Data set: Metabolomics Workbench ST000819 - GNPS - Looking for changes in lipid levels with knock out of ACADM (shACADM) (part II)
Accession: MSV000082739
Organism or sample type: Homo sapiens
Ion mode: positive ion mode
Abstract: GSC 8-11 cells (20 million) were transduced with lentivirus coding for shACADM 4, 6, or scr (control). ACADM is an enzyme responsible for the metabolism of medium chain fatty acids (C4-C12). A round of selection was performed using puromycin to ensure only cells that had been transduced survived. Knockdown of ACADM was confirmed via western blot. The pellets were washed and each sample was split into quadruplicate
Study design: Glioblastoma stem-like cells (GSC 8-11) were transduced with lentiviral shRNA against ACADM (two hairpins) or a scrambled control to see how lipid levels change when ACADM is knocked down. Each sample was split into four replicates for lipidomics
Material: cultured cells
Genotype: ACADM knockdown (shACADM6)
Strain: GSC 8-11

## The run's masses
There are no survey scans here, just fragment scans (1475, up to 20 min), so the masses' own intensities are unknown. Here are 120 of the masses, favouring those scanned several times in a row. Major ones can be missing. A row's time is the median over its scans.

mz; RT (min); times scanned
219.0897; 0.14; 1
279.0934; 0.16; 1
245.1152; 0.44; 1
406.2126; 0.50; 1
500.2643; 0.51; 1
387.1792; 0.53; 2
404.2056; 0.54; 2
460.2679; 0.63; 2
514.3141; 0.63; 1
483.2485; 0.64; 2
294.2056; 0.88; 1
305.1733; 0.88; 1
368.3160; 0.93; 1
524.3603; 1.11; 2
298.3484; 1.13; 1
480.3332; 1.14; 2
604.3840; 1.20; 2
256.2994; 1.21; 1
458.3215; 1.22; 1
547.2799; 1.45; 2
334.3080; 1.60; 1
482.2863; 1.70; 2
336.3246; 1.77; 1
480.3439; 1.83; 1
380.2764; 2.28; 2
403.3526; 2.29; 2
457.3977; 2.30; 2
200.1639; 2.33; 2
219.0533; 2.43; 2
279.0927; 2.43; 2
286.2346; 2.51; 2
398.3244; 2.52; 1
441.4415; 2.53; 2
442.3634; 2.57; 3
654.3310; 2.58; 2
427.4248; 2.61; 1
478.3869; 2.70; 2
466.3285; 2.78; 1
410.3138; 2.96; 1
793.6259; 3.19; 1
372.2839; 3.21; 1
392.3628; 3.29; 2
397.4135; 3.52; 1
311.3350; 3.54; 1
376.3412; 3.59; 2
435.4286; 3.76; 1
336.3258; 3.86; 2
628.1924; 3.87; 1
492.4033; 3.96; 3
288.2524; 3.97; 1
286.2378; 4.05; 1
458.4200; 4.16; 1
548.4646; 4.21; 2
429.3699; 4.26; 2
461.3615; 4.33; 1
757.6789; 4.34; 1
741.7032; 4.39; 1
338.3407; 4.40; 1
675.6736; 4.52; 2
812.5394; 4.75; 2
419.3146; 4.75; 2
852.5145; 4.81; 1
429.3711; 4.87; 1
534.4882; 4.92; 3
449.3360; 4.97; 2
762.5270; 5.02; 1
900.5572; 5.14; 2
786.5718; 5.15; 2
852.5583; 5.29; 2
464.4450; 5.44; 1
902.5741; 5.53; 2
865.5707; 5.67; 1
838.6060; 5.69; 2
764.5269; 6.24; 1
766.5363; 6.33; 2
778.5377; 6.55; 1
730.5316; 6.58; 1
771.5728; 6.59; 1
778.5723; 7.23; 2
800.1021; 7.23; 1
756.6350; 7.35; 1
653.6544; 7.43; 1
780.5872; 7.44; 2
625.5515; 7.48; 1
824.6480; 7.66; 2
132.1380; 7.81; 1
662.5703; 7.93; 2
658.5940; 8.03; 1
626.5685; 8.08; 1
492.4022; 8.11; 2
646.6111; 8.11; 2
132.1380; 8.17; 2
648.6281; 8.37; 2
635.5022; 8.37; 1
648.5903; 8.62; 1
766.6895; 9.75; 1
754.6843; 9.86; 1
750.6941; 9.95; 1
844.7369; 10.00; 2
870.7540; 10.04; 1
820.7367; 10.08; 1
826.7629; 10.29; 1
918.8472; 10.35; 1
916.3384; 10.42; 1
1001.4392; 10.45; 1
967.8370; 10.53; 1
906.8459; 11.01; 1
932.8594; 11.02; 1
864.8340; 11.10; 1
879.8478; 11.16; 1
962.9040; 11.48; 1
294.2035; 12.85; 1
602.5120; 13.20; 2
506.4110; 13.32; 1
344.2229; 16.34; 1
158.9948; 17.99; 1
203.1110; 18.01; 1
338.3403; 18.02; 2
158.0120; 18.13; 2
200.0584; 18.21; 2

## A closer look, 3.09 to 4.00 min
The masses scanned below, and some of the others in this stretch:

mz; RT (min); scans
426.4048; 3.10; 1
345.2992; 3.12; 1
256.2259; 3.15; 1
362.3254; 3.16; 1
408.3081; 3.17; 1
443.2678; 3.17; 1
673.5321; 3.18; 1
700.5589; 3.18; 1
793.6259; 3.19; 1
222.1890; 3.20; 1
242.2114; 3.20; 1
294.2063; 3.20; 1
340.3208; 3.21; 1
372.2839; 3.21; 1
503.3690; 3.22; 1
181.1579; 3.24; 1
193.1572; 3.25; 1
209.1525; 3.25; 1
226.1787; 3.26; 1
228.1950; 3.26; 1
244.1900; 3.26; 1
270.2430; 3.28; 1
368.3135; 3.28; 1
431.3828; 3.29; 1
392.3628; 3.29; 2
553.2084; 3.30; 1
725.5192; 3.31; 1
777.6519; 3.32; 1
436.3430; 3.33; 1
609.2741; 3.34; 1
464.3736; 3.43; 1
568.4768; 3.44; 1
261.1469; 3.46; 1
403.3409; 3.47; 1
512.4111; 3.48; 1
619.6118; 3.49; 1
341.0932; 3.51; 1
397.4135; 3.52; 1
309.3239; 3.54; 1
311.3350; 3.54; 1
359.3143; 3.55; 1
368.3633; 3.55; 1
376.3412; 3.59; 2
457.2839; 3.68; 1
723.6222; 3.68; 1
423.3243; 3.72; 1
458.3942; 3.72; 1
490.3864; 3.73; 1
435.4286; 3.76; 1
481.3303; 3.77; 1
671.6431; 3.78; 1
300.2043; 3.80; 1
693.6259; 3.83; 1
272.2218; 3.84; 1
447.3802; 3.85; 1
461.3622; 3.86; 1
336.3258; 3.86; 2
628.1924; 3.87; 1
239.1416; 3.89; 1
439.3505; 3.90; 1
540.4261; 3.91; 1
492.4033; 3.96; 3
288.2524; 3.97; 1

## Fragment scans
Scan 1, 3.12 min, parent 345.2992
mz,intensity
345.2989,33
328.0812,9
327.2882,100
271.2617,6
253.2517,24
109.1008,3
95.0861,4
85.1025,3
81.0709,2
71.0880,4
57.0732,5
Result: Fragments: 327.2882 C20H39O3+, 253.2517 C17H33O+. The ion is C20H41O4+. Likely class: Glycerolipids.

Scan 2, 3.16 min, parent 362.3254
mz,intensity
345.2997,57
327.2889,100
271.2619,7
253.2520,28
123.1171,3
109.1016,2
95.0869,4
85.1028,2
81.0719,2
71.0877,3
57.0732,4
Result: Losses from the precursor: NH3 to 345.2997, H2O + NH3 to 327.2889. Peaks explained: 345.2997 C20H41O4+, 327.2889 C20H39O3+, 253.2520 C17H33O+. Likely the lipid MG 17:0 (C20H40O4, [M+NH4]+).

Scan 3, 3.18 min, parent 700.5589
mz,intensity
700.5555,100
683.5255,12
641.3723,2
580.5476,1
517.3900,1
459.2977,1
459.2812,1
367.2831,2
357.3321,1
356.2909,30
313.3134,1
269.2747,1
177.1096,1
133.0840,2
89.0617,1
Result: Assigned product ions: 683.5255 C36H75O11+, 367.2831 C22H39O4+. Tentatively CCCCCCCCCCCCCCCCOCCOCCOCCOCCOCCOCCOCCOCCOCCOCCO or a related isomer (C36H74O11, [M+NH4]+). Likely class: Organooxygen compounds.

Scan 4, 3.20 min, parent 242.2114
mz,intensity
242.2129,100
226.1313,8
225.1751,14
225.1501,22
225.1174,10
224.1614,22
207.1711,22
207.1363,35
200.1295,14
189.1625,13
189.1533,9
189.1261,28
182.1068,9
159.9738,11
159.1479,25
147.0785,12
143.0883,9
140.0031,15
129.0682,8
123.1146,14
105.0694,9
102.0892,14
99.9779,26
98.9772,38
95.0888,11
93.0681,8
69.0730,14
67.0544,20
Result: By mass alone: 67.0544 C5H7+.

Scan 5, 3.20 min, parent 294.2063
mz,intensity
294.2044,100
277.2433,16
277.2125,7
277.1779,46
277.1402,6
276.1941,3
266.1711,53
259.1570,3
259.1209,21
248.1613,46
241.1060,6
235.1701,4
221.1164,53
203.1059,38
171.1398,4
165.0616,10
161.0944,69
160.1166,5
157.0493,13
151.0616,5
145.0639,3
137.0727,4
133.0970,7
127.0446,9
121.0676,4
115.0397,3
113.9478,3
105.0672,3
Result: The ion is C17H28NO3+.

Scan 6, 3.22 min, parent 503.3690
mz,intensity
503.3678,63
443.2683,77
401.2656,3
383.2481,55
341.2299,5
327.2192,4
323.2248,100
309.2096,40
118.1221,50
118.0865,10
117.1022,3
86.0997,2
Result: By mass alone: 118.1221 C6H16NO+, 118.0865 C5H12NO2+.

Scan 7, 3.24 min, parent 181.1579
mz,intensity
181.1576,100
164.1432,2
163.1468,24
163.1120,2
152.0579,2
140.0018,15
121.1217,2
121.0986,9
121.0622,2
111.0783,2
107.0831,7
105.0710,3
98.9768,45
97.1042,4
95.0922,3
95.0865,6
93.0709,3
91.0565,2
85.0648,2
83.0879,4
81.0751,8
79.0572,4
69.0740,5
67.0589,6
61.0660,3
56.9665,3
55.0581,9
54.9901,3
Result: Losses from the precursor: H2O to 163.1468. The ion is C12H21O+. Another ion of the same compound would help confirm this.

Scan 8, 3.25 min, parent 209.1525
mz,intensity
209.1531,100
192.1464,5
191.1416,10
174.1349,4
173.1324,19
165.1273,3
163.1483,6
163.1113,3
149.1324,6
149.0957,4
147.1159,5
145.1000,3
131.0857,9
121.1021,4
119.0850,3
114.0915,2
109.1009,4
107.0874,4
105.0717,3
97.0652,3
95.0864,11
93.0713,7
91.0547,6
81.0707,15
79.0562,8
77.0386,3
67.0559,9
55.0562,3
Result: Fragment formulas: 191.1416 C13H19O+, 173.1324 C13H17+, 163.1483 C12H19+, 131.0857 C10H11+, 95.0864 C7H11+, 81.0707 C6H9+. The ion is C13H21O2+.

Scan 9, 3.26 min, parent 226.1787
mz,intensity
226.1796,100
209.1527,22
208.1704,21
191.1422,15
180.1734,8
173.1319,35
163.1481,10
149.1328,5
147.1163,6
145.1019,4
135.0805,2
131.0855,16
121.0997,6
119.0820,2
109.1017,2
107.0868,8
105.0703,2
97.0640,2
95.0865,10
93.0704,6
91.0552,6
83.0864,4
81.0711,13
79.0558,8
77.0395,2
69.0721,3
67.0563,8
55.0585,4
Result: Peaks explained: 209.1527 C13H21O2+, 208.1704 C13H22NO+, 191.1422 C13H19O+, 173.1319 C13H17+, 163.1481 C12H19+, 131.0855 C10H11+. The ion is C13H24NO2+.

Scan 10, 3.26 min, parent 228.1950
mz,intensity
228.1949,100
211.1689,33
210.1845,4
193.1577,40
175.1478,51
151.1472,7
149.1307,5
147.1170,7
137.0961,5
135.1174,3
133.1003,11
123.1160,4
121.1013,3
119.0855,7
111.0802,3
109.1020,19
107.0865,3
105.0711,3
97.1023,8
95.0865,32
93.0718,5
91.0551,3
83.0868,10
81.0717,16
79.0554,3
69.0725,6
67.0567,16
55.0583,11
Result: Assigned ions: 211.1689 C13H23O2+, 193.1577 C13H21O+, 175.1478 C13H19+, 147.1170 C11H15+, 133.1003 C10H13+, 109.1020 C8H13+. The ion is C13H26NO2+.

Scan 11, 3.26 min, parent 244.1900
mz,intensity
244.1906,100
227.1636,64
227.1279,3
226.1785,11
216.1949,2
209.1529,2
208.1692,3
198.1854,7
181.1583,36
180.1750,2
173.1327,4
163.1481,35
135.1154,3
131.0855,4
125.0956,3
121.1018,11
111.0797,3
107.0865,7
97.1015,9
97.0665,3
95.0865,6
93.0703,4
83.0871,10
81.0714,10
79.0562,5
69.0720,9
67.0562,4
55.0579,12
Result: Assigned ions: 227.1636 C13H23O3+, 181.1583 C12H21O+. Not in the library, but it fragments like Brassylic acid (O=C(O)CCCCCCCCCCCC(=O)O) offset by -0.9840 = +HN -O. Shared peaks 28, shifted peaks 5. Formula C13H25NO3, [M+H]+. The scaffold is a hypothesis.

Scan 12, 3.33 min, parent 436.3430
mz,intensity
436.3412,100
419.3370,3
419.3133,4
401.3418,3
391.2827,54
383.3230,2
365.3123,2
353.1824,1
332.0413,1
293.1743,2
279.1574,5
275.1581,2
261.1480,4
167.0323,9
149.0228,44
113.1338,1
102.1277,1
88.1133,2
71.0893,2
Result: Fragment formulas: 419.3133 C26H43O4+, 391.2827 C24H39O4+, 279.1574 C16H23O4+, 149.0228 C8H5O3+. Ion C26H46NO4+, likely [M+NH4]+ of C26H42O4; structure open. Likely class: Benzene and substituted derivatives.

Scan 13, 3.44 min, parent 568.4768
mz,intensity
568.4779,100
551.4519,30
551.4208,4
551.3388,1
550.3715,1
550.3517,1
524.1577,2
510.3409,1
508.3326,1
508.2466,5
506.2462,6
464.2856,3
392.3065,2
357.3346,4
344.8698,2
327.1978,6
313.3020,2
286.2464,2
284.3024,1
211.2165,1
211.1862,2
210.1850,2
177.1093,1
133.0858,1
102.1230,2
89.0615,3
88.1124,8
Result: Losses from the precursor: NH3 to 551.4519. Tentative composition C30H66NO8+. The call may need more than this one scan.

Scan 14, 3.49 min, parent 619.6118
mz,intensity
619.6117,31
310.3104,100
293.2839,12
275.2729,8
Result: Peaks explained: 310.3104 C20H40NO+, 293.2839 C20H37O+, 275.2729 C20H35+. The ion is C40H79N2O2+.

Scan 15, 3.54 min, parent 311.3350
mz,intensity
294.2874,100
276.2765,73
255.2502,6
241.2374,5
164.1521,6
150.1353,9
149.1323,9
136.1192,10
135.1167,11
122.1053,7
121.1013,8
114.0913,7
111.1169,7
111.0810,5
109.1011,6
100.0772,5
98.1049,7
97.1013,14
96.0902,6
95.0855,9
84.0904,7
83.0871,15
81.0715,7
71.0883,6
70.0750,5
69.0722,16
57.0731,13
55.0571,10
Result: By mass alone: 111.1169 C8H15+, 111.0810 C7H11O+, 109.1011 C8H13+, 97.1013 C7H13+, 95.0855 C7H11+.

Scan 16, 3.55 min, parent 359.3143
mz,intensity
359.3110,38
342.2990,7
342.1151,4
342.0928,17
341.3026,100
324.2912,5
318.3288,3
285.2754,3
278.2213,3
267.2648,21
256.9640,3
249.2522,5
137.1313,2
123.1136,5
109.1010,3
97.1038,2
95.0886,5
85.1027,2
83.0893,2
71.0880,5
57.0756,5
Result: Losses from the precursor: H2O to 341.3026. Tentatively the lipid MG 18:0 (C21H42O4, [M+H]+). A better scan would help confirm this.

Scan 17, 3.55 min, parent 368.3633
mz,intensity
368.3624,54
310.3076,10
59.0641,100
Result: Tentative composition C22H46N3O+. Another ion of the same compound would help confirm this. Much of the strong signal is not assigned to this ion.

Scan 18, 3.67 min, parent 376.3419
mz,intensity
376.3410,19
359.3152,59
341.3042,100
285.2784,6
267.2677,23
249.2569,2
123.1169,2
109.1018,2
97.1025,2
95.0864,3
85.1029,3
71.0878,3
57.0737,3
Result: Appears at about the same time as scan 16, and the two masses fit one molecule, C21H42O4, as [M+H]+ there and [M+NH4]+ here. That would make the ion C21H46NO4+.

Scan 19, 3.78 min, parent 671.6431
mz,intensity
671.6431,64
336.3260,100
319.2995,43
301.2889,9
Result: Assigned ions: 336.3260 C22H42NO+, 319.2995 C22H39O+. The ion is C44H83N2O2+.

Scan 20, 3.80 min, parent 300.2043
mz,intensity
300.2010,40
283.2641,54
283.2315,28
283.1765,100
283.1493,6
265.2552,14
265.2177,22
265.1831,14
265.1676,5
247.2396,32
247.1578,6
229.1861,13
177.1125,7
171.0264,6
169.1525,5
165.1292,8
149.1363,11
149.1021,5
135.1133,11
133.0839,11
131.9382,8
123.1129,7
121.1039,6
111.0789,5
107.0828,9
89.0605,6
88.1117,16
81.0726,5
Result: Losses from the precursor: NH3 to 283.1765. By mass alone: 89.0605 C4H9O2+, 88.1117 C5H14N+.

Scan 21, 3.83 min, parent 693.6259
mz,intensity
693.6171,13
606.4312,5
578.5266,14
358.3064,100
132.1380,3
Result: The ion is C44H82N2NaO2+. Another ion of the same compound would help confirm this.

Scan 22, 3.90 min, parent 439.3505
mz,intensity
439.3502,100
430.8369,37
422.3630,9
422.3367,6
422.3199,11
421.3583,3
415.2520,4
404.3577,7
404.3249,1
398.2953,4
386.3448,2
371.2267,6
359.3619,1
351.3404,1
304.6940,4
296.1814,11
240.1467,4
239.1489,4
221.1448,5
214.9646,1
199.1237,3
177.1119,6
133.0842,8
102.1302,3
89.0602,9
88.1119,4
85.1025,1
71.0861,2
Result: By mass alone: 89.0602 C4H9O2+, 88.1119 C5H14N+, 71.0861 C5H11+. Commonly read as 89.0602 (polyethylene glycol unit), though other structures fit.

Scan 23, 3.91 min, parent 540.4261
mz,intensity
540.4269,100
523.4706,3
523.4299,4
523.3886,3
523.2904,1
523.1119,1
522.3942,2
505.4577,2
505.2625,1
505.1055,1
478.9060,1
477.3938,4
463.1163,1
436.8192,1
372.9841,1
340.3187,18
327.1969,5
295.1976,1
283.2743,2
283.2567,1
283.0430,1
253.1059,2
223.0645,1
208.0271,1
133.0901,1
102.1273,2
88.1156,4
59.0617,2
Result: Fragments: 477.3938 C30H53O4+, 340.3187 C21H42NO2+, 253.1059 C13H17O5+, 102.1273 C6H16N+. Tentative composition C31H58NO6+.

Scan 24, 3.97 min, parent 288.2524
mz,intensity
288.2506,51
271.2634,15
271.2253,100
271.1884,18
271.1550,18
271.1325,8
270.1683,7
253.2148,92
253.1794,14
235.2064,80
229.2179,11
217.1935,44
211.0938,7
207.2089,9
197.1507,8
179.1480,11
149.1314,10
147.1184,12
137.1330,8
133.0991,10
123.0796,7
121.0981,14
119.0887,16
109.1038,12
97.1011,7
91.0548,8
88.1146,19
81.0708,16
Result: Losses from the precursor: NH3 to 271.2253, H2O + NH3 to 253.2148. Tentative composition C16H34NO3+. The call may need more than this one scan.

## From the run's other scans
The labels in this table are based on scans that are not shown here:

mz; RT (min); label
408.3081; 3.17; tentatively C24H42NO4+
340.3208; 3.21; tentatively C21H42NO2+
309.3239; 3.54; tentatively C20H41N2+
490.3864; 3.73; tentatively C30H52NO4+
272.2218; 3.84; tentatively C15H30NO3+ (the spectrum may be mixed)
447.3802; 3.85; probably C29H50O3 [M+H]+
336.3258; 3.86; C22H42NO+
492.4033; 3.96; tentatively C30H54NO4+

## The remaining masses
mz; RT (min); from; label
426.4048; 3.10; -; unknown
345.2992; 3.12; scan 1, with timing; probably [M+H]+ of the molecule that gives 362.3254 (likely MG 17:0)
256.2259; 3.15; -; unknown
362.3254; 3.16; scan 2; likely MG 17:0, C20H40O4 [M+NH4]+
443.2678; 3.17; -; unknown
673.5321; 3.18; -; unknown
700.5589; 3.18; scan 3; tentatively CCCCCCCCCCCCCCCCOCCOCCOCCOCCOCCOCCOCCOCCOCCOCCO or an isomer, C36H74O11 [M+NH4]+, usually a lab contaminant
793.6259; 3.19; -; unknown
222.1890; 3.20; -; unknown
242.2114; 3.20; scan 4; unknown
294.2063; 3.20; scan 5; probably C17H28NO3+
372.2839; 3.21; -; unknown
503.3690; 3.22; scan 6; unknown
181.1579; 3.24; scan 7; probably C12H21O+
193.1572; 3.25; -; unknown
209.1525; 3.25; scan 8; C13H21O2+
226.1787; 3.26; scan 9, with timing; probably [M+H-H2O]+ of the molecule that gives 244.1900 (C13H25NO3)
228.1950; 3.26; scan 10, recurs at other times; C13H26NO2+ (perhaps background, or a peak's tail)
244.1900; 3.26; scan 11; probably C13H25NO3 [M+H]+
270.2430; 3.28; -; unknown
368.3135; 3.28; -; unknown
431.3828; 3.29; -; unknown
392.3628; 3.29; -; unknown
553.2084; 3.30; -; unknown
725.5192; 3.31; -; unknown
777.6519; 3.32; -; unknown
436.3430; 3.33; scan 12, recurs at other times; probably C26H42O4 [M+NH4]+ (perhaps background, or a peak's tail)
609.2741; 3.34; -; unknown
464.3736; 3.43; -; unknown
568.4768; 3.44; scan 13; tentatively C30H66NO8+
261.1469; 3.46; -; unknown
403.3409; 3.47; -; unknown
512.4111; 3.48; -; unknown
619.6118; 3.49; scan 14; C40H79N2O2+
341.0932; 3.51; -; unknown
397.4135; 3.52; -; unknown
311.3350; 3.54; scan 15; unknown
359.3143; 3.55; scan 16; tentatively MG 18:0, C21H42O4 [M+H]+
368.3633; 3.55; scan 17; tentatively C22H46N3O+ (the spectrum may be mixed)
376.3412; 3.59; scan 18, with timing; probably [M+NH4]+ of the molecule that gives 359.3143 (tentatively MG 18:0)
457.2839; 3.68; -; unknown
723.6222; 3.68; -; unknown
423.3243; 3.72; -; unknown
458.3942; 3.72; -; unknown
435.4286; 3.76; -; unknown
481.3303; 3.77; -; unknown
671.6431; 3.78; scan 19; C44H83N2O2+
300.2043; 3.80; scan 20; unknown
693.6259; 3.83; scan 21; probably C44H82N2NaO2+
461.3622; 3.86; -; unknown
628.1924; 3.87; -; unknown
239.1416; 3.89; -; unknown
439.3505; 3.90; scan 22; unknown
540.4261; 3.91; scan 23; tentatively C31H58NO6+
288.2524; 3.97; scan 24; tentatively C16H34NO3+

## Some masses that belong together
- At 3.16 min, 2 masses probably come from one molecule, likely MG 17:0 (C20H40O4): 362.3254 [M+NH4]+ and 345.2992 [M+H]+.
- At 3.26 min, 2 masses probably come from one molecule, C13H25NO3: 244.1900 [M+H]+ and 226.1787 [M+H-H2O]+.
- At 3.55 min, 2 masses probably come from one molecule, tentatively MG 18:0 (C21H42O4): 359.3143 [M+H]+ and 376.3412 [M+NH4]+.